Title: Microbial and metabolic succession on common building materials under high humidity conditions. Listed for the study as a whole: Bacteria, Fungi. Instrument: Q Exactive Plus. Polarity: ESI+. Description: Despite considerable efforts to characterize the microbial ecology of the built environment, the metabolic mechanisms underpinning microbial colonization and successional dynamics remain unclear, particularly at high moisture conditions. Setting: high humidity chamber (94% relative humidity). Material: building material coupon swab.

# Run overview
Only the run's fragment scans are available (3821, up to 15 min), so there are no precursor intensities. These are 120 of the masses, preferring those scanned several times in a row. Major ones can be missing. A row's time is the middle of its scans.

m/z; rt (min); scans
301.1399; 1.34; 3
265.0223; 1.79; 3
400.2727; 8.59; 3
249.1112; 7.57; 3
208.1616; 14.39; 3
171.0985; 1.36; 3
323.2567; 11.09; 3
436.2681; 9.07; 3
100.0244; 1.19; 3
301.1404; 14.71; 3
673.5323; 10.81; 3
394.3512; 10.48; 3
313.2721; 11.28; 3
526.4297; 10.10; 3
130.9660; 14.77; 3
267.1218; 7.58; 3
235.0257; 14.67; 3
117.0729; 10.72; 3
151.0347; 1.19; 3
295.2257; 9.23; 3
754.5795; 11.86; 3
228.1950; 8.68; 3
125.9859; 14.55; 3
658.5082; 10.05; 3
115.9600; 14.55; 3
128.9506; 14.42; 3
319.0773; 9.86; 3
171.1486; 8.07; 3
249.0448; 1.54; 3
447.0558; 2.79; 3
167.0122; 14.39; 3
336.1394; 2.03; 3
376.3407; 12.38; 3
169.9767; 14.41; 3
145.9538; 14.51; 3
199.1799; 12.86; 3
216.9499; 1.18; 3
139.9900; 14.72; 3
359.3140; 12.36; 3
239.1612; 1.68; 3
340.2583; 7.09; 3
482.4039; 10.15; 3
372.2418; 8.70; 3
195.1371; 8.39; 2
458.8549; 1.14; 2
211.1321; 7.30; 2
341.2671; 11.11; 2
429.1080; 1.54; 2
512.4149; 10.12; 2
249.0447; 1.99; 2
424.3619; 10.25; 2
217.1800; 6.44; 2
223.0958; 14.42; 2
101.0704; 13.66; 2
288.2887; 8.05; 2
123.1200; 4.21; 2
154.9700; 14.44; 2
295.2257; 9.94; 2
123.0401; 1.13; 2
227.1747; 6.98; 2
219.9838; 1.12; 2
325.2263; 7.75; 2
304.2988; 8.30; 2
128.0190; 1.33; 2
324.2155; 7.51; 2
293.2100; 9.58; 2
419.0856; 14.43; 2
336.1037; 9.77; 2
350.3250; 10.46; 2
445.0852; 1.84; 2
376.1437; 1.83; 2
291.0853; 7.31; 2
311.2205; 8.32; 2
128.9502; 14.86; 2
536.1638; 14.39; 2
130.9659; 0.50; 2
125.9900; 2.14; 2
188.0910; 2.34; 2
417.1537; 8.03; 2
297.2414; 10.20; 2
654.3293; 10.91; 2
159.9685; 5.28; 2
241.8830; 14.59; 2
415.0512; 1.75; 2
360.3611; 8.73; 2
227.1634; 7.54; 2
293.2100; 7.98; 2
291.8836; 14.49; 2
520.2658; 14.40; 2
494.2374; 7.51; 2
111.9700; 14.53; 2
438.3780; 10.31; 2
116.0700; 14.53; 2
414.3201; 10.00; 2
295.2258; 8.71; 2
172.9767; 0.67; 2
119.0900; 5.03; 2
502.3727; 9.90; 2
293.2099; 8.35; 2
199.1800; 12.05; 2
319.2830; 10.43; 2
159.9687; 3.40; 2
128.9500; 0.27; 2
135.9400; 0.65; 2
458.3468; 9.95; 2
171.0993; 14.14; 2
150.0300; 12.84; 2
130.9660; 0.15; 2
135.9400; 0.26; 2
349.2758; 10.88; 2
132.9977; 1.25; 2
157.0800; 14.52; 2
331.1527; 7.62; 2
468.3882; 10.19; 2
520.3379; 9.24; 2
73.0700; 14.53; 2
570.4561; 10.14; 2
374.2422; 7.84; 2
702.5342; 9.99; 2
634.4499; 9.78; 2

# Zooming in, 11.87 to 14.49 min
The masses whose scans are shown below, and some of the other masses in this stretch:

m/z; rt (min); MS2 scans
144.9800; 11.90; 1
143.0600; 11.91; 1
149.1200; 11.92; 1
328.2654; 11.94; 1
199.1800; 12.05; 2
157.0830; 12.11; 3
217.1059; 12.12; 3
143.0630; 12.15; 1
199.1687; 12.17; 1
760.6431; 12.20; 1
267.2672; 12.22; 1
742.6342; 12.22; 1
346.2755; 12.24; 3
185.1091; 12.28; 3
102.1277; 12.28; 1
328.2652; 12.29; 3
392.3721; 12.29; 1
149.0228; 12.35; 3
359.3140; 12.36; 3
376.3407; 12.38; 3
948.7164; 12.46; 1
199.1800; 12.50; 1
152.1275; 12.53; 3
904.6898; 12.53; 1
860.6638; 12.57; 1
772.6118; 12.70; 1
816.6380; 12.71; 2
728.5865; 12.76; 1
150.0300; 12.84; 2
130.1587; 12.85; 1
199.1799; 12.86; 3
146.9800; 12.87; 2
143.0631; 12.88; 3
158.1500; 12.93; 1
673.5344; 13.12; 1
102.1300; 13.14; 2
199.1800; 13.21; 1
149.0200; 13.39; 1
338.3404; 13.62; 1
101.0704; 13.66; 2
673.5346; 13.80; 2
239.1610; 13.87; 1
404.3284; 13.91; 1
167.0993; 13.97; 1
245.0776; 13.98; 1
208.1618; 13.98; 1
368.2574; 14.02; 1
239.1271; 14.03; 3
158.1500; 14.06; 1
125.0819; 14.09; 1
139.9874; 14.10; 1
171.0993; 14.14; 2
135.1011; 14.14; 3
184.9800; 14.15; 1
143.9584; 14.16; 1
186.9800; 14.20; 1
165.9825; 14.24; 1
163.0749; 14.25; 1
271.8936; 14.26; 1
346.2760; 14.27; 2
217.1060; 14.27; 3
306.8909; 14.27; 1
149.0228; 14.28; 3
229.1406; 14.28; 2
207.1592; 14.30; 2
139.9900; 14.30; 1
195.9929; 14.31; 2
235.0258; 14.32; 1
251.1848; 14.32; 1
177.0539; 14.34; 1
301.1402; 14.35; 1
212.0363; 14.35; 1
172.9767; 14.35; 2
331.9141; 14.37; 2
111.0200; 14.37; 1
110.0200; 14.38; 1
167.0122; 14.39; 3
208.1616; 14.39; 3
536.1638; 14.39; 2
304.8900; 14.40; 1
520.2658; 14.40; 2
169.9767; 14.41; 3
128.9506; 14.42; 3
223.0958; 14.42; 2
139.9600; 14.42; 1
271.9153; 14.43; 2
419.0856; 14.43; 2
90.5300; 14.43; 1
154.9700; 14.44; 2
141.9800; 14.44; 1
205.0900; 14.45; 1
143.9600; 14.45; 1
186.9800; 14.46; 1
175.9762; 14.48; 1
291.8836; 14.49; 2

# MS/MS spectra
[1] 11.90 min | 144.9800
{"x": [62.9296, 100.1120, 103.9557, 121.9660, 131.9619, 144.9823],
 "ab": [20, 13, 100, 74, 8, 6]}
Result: Reads as inorganic or metal-containing ion.

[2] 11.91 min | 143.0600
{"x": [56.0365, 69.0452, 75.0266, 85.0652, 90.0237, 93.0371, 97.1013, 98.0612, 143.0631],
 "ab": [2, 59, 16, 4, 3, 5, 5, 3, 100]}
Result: By mass alone: 69.0452 C3H5N2+. Formula candidates: C9H7N2+, score 0.89. Top candidate: [M+H]+ of C9H6N2.

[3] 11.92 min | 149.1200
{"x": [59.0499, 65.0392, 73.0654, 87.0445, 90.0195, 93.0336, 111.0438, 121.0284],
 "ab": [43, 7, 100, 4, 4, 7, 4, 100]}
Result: Not annotated.

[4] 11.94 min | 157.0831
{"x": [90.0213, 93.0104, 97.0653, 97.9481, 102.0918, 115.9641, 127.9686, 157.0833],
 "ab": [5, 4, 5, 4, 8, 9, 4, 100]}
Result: Tentative composition C6H14NaO3+. Another ion of the same compound would help confirm this.

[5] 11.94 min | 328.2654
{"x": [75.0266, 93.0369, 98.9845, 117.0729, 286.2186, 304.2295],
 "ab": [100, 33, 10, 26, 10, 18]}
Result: Mass differences fit C3H6 to 286.2186. Formula candidates: C19H38NOS+, score 0.52. Top candidate: [M+H]+ of C19H37NOS. If C19H38NOS+: fragments: 286.2186 C16H32NOS+, 117.0729 C6H13S+, 93.0369 C3H9OS+, 75.0266 C3H7S+.

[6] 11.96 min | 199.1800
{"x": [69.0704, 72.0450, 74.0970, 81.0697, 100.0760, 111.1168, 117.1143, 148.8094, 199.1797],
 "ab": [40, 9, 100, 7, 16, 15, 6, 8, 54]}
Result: Tentative composition C11H23N2O+.
Candidates for C11H22N2O [M+H]+, with the chance of each:
  N-(2,2,6,6-tetramethylpiperidin-4-yl)acetamide, CC(=O)NC1CC(C)(C)NC(C)(C)C1, p=0.14
  3-cyclohexyl-1,1-diethylurea, CCN(CC)C(=O)NC1CCCCC1, p=0.05
  not listed, p=0.81
Peak assignments:
  199.1797 C11H23N2O+ (precursor)
  111.1168 C8H15+ (C3H8N2O lost)
  100.0760 C5H10NO+ (C6H13N lost)
  81.0697 C6H9+ (C5H14N2O lost)
  74.0970 C4H12N+ (C7H11NO lost)
  72.0450 C3H6NO+ (C8H17N lost)
  69.0704 C5H9+ (C6H14N2O lost)

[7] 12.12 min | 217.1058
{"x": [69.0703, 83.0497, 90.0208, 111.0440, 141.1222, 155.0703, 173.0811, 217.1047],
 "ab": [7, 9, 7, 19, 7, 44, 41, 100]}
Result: Formula candidates: C10H17O5+, score 0.81. Top candidate: [M+H]+ of C10H16O5. If C10H17O5+: fragment formulas: 173.0811 C8H13O4+, 155.0703 C8H11O3+, 111.0440 C6H7O2+, 83.0497 C5H7O+, 69.0703 C5H9+.

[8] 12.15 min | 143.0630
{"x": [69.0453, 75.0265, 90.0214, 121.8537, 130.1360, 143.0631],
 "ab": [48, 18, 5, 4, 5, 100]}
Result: Tentative composition C6H11N2S+.
Candidates for C6H10N2S [M+H]+, with the chance of each:
  3-imidazol-1-ylpropane-1-thiol, SCCCn1ccnc1, p=0.39
  not listed, p=0.61
Peak assignments:
  143.0631 C6H11N2S+ (precursor)
  75.0265 C3H7S+ (C3H4N2 lost)
  69.0453 C3H5N2+ (C3H6S lost)

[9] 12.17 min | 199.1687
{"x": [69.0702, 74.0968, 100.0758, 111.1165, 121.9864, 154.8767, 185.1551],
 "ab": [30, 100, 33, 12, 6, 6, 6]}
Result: The ion is C12H23O2+. A better scan would help confirm this. Much of the strong signal is not assigned to this ion.

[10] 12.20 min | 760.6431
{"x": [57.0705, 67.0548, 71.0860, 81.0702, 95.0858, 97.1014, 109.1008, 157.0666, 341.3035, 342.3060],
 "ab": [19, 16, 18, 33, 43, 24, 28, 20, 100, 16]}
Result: By mass alone: 109.1008 C8H13+, 97.1014 C7H13+, 95.0858 C7H11+, 81.0702 C6H9+, 71.0860 C5H11+, 67.0548 C5H7+, 57.0705 C4H9+.

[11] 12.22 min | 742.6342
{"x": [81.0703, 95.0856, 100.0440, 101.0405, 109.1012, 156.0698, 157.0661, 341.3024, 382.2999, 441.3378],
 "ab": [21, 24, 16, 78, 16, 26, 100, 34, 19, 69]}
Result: By mass alone: 109.1012 C8H13+, 95.0856 C7H11+, 81.0703 C6H9+.

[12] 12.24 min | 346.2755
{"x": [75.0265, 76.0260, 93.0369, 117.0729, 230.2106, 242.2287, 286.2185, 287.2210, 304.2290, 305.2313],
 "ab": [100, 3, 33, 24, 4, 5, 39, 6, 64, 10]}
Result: Mass differences fit C3H6 to 304.2290. Formula candidates: C19H40NO2S+, score 0.11.

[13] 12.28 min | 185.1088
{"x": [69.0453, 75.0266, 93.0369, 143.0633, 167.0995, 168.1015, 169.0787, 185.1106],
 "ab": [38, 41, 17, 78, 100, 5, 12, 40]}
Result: Mass differences fit H2O to 167.0995, C3H6 to 143.0633.

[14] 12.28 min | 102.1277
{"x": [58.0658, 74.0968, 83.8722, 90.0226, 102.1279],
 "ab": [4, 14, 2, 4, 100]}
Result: C6H16N+; most likely C6H15N as [M+H]+. No structure assigned.
Candidates for C6H15N [M+H]+, with the chance of each:
  Triethylamine, CCN(CC)CC, p=0.41
  hexylamine, CCCCCCN, p=0.15
  not listed, p=0.44
Peak assignments:
  102.1279 C6H16N+ (precursor)
  74.0968 C4H12N+ (C2H4 lost)
  58.0658 C3H8N+ (C3H8 lost)

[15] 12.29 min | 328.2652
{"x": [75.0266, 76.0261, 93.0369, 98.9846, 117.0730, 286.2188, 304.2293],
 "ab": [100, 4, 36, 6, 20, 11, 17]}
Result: Mass differences fit C3H6 to 286.2188. Formula candidates: C19H38NOS+, score 0.47.

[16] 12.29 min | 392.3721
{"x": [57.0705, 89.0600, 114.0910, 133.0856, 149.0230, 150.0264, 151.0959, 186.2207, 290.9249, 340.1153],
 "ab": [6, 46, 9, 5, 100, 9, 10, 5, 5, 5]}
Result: Tentative composition C22H50NO4+. The call may need more than this one scan.

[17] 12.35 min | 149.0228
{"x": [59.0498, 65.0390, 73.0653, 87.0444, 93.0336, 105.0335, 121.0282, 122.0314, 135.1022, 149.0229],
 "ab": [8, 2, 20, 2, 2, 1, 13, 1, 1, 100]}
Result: The ion is C8H5O3+. A better scan would help confirm this.

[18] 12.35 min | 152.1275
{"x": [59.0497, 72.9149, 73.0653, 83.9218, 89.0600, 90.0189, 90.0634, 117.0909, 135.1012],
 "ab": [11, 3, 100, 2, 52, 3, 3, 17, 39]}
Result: Likely 2-(2-Ethoxyethoxy)ethanol, CCOCCOCCO (C6H14O3, [M+NH4]+).
Candidates for C6H14O3 [M+NH4]+, with the chance of each:
  2-(2-Ethoxyethoxy)ethanol, CCOCCOCCO, p=0.81
  not listed, p=0.19
Peak assignments:
  135.1012 C6H15O3+ (NH3 lost)
  117.0909 C6H13O2+ (H2O + NH3 lost)
  89.0600 C4H9O2+
  73.0653 C4H9O+ (*CCOCC)
  59.0497 C3H7O+

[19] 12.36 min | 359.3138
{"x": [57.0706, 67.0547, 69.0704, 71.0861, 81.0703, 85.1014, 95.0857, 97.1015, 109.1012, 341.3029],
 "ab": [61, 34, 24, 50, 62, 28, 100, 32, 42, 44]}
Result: Lipid MG 18:0 (C21H42O4, [M+H]+), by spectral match. Branching and the place of the chain on the backbone are not determined.
Peak assignments:
  109.1012 C8H13+
  97.1015 C7H13+
  95.0857 C7H11+
  85.1014 C6H13+
  81.0703 C6H9+
  71.0861 C5H11+
  69.0704 C5H9+
  67.0547 C5H7+
  57.0706 C4H9+

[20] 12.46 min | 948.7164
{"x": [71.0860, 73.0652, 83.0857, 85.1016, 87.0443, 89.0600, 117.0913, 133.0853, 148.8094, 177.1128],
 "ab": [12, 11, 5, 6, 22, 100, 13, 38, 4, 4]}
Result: C48H102NO16+; most likely C48H98O16 as [M+NH4]+. No structure assigned.
Candidates for C48H98O16 [M+NH4]+, with the chance of each:
  CCCCCCCCCCCCCCCCCCOCCOCCOCCOCCOCCOCCOCCOCCOCCOCCOCCOCCOCCOCCOCCO, p=0.48
  not listed, p=0.52
Peak assignments:
  133.0853 C6H13O3+
  117.0913 C6H13O2+
  89.0600 C4H9O2+
  87.0443 C4H7O2+
  85.1016 C6H13+
  83.0857 C6H11+
  73.0652 C4H9O+
  71.0860 C5H11+

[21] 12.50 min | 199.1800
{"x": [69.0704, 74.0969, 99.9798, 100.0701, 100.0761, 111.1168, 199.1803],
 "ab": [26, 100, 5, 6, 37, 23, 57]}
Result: C11H23N2O+; most likely C11H22N2O as [M+H]+. No structure assigned.
Candidates for C11H22N2O [M+H]+, with the chance of each:
  3-cyclohexyl-1,1-diethylurea, CCN(CC)C(=O)NC1CCCCC1, p=0.22
  not listed, p=0.78
Peak assignments:
  199.1803 C11H23N2O+ (precursor)
  111.1168 C8H15+ (C3H8N2O lost)
  100.0761 C5H10NO+ (C6H13N lost)
  74.0969 C4H12N+ (C7H11NO lost)
  69.0704 C5H9+ (C6H14N2O lost)

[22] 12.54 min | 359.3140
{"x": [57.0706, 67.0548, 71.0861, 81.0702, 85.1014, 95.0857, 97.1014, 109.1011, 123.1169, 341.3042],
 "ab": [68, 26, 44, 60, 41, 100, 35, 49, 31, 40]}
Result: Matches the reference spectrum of MG 18:0: C21H42O4, ion [M+H]+.
Peak assignments:
  341.3042 C21H41O3+ (H2O lost)
  123.1169 C9H15+
  109.1011 C8H13+
  97.1014 C7H13+
  95.0857 C7H11+
  85.1014 C6H13+
  81.0702 C6H9+
  71.0861 C5H11+
  67.0548 C5H7+
  57.0706 C4H9+

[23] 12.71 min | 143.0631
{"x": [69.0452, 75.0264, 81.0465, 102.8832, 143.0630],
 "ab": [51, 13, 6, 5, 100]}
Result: C6H11N2S+; most likely C6H10N2S as [M+H]+. No structure assigned.
Peak assignments:
  143.0630 C6H11N2S+ (precursor)
  75.0264 C3H7S+ (C3H4N2 lost)
  69.0452 C3H5N2+ (C3H6S lost)

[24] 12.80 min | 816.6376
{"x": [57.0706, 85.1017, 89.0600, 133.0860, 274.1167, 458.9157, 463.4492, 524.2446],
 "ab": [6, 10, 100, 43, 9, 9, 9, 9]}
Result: C42H90NO13+; most likely C42H86O13 as [M+NH4]+. No structure assigned.
Candidates for C42H86O13 [M+NH4]+, with the chance of each:
  CCCCCCCCCCCCCCCCCCOCCOCCOCCOCCOCCOCCOCCOCCOCCOCCOCCOCCO, p=0.48
  CCCCCCCCC(CCCCCCCC)COCCOCCOCCOCCOCCOCCOCCOCCOCCOCCOCCOCCO, p=0.03
  not listed, p=0.49
Peak assignments:
  133.0860 C6H13O3+
  89.0600 C4H9O2+
  85.1017 C6H13+
  57.0706 C4H9+

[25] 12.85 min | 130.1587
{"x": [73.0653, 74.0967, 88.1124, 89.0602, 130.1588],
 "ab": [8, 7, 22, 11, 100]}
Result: The ion is C8H20N+.
Peak assignments:
  130.1588 C8H20N+ (precursor)
  88.1124 C5H14N+ (C3H6 lost)
  74.0967 C4H12N+ (C4H8 lost)

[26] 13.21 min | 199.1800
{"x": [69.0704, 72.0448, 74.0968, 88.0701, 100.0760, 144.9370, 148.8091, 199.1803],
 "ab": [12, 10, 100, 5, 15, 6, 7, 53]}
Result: C11H23N2O+; most likely C11H22N2O as [M+H]+. No structure assigned. Likely class: Organic carbonic acids and derivatives.
Candidates for C11H22N2O [M+H]+, with the chance of each:
  3-cyclohexyl-1,1-diethylurea, CCN(CC)C(=O)NC1CCCCC1, p=0.20
  not listed, p=0.80
Peak assignments:
  199.1803 C11H23N2O+ (precursor)
  100.0760 C5H10NO+ (C6H13N lost)
  74.0968 C4H12N+ (C7H11NO lost)
  72.0448 C3H6NO+ (C8H17N lost)
  69.0704 C5H9+ (C6H14N2O lost)

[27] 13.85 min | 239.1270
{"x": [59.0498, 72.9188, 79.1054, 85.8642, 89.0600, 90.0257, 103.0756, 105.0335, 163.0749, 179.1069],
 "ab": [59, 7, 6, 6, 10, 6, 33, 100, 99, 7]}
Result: C13H19O4+; most likely C13H18O4 as [M+H]+. No structure assigned.
Candidates for C13H18O4 [M+H]+, with the chance of each:
  2-[2-(2-methoxyethoxy)ethoxy]-1-phenylethanone, COCCOCCOCC(=O)c1ccccc1, p=0.14
  1-(2-hydroxypropoxy)propan-2-yl benzoate, CC(O)COCC(C)OC(=O)c1ccccc1, p=0.09
  not listed, p=0.77
Peak assignments:
  179.1069 C11H15O2+ (C2H4O2 lost)
  163.0749 C10H11O2+ (C3H8O2 lost)
  105.0335 C7H5O+ (C6H14O3 lost)
  103.0756 C5H11O2+ (C8H8O2 lost)
  89.0600 C4H9O2+ (C9H10O2 lost)
  59.0498 C3H7O+ (C10H12O3 lost)

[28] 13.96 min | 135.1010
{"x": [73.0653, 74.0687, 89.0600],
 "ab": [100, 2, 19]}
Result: The ion is C6H15O3+.
Peak assignments:
  89.0600 C4H9O2+ (C2H6O lost)
  73.0653 C4H9O+ (C2H6O2 lost)

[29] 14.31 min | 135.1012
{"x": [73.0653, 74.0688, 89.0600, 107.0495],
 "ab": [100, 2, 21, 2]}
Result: Likely 2-(2-Ethoxyethoxy)ethanol, CCOCCOCCO (C6H14O3, [M+H]+). Likely class: Organooxygen compounds.
Candidates for C6H14O3 [M+H]+, with the chance of each:
  2-(2-Ethoxyethoxy)ethanol, CCOCCOCCO, p=0.80
  not listed, p=0.20
Peak assignments:
  89.0600 C4H9O2+ (C2H6O lost)
  73.0653 C4H9O+ (*CCOCC)

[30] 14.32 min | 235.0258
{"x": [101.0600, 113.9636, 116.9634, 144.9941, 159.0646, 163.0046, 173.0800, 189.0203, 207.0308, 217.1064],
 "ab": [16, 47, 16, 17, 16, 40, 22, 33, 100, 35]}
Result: Likely iron adduct ion: FeC7H15O5+.

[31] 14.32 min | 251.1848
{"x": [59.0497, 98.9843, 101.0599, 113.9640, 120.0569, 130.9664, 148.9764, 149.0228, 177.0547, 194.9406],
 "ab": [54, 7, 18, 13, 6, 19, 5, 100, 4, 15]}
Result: By mass alone: 59.0497 C3H7O+.

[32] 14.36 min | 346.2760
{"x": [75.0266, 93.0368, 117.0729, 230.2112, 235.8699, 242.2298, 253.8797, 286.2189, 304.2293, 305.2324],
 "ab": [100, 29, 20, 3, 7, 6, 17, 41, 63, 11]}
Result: Mass differences fit C3H6 to 304.2293. Formula candidates: C19H40NO2S+, score 0.23.

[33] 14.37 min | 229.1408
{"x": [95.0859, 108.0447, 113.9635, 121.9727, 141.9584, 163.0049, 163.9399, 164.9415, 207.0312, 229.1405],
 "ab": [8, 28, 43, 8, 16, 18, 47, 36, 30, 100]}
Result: Reads as inorganic or metal-containing ion. A better scan would help confirm this.

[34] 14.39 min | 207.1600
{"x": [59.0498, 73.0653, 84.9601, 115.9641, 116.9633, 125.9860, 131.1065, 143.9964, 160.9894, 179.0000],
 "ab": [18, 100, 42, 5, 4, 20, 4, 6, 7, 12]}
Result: By mass alone: 73.0653 C4H9O+, 59.0498 C3H7O+.

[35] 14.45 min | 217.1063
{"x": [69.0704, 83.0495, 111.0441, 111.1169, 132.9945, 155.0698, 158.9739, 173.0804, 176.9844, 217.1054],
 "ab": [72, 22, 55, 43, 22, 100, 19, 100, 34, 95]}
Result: C10H17O5+; most likely C10H16O5 as [M+H]+. No structure assigned.
Peak assignments:
  217.1054 C10H17O5+ (precursor)
  173.0804 C8H13O4+ (C2H4O lost)
  155.0698 C8H11O3+ (C2H6O2 lost)
  111.1169 C8H15+ (C2H2O5 lost)
  111.0441 C6H7O2+ (C4H10O3 lost)
  83.0495 C5H7O+ (C5H10O4 lost)
  69.0704 C5H9+ (C5H8O5 lost)

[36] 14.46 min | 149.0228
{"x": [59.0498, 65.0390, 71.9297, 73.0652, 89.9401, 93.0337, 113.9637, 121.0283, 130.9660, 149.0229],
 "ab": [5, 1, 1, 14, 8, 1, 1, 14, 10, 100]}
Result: The ion is C8H5O3+. Possibly formed in the source.

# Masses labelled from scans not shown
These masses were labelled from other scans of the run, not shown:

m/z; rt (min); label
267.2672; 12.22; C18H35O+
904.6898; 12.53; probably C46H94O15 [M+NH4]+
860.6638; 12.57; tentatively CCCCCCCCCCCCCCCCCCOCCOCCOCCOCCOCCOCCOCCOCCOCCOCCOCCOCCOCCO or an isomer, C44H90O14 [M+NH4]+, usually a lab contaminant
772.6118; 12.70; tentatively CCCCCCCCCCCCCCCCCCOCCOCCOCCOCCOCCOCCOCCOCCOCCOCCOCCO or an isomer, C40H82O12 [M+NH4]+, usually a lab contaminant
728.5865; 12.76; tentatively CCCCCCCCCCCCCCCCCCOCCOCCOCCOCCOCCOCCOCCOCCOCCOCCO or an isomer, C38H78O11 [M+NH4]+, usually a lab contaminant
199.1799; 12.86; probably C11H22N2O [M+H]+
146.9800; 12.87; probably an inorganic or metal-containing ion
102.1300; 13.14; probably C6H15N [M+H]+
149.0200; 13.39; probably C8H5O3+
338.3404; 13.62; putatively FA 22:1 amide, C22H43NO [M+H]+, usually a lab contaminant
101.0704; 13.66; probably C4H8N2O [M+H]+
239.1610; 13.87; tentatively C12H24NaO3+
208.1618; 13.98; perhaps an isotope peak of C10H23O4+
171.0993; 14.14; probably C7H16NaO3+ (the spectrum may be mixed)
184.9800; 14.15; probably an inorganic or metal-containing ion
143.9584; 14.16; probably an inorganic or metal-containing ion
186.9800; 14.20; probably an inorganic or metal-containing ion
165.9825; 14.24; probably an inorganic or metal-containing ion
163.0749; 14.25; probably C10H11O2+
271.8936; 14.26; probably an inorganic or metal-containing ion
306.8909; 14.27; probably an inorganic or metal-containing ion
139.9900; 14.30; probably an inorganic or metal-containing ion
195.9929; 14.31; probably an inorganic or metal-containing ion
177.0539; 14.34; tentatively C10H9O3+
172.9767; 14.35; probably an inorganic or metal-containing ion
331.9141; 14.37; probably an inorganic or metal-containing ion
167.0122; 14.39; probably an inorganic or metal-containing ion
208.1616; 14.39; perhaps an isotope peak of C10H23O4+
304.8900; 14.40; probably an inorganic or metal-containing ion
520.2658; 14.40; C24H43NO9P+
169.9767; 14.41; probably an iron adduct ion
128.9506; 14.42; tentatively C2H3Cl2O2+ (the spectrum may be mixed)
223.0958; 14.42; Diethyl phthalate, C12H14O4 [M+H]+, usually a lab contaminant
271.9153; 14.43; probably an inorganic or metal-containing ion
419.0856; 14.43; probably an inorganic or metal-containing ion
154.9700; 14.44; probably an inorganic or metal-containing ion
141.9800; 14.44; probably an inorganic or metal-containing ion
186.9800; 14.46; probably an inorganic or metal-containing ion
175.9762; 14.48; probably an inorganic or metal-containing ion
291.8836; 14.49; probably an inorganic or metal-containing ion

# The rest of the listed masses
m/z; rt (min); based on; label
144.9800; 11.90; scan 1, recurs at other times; probably an inorganic or metal-containing ion (perhaps background, or a peak's tail)
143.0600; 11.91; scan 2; no label
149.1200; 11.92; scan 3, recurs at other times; no label (perhaps background, or a peak's tail)
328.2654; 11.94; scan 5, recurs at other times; no label (perhaps background, or a peak's tail)
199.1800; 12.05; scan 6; tentatively C11H23N2O+
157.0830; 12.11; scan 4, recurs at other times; tentatively C6H14NaO3+ (perhaps background, or a peak's tail)
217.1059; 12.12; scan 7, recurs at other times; no label (perhaps background, or a peak's tail)
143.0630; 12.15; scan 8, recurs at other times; tentatively C6H11N2S+ (perhaps background, or a peak's tail)
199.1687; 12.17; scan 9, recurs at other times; probably C12H23O2+ (the spectrum may be mixed) (perhaps background, or a peak's tail)
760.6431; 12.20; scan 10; no label
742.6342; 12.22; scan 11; no label
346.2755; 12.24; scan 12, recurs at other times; no label (perhaps background, or a peak's tail)
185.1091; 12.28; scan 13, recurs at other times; no label (perhaps background, or a peak's tail)
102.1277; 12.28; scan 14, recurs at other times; probably C6H15N [M+H]+ (perhaps background, or a peak's tail)
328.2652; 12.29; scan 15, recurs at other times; no label (perhaps background, or a peak's tail)
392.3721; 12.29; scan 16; tentatively C22H50NO4+
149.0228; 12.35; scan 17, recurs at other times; probably C8H5O3+ (perhaps background, or a peak's tail)
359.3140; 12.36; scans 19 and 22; putatively MG 18:0, C21H42O4 [M+H]+
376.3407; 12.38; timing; probably [M+NH4]+ of the molecule that gives 359.3140 (putatively MG 18:0)
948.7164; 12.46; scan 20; probably C48H98O16 [M+NH4]+
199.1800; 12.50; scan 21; probably C11H22N2O [M+H]+
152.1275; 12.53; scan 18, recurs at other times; likely 2-(2-Ethoxyethoxy)ethanol, C6H14O3 [M+NH4]+, usually a lab contaminant (perhaps background, or a peak's tail)
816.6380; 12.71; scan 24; probably C42H86O13 [M+NH4]+
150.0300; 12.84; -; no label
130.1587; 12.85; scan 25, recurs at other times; C8H20N+ (perhaps background, or a peak's tail)
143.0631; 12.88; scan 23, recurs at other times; probably C6H10N2S [M+H]+ (perhaps background, or a peak's tail)
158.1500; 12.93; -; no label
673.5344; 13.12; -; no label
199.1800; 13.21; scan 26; probably C11H22N2O [M+H]+
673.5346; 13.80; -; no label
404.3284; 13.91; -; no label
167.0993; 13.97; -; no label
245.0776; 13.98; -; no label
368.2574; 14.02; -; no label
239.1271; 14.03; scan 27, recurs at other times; probably C13H18O4 [M+H]+ (perhaps background, or a peak's tail)
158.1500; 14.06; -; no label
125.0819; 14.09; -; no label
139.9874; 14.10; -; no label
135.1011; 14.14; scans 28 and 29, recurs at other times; likely 2-(2-Ethoxyethoxy)ethanol, C6H14O3 [M+H]+, usually a lab contaminant (perhaps background, or a peak's tail)
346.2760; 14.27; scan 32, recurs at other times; no label (perhaps background, or a peak's tail)
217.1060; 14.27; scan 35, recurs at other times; probably C10H16O5 [M+H]+ (perhaps background, or a peak's tail)
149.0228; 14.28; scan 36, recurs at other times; probably C8H5O3+ (perhaps background, or a peak's tail)
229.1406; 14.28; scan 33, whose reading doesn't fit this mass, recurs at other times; no label (perhaps background, or a peak's tail)
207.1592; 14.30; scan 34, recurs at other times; no label (perhaps background, or a peak's tail)
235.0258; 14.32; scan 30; probably an iron adduct ion
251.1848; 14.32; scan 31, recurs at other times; no label (perhaps background, or a peak's tail)
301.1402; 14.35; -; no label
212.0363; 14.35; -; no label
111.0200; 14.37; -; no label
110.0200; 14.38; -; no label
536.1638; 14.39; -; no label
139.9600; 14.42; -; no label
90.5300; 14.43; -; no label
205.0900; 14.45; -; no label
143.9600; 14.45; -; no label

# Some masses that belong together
- At 12.36 min, 2 masses probably come from one molecule, putatively MG 18:0 (C21H42O4): 359.3140 [M+H]+ and 376.3407 [M+NH4]+.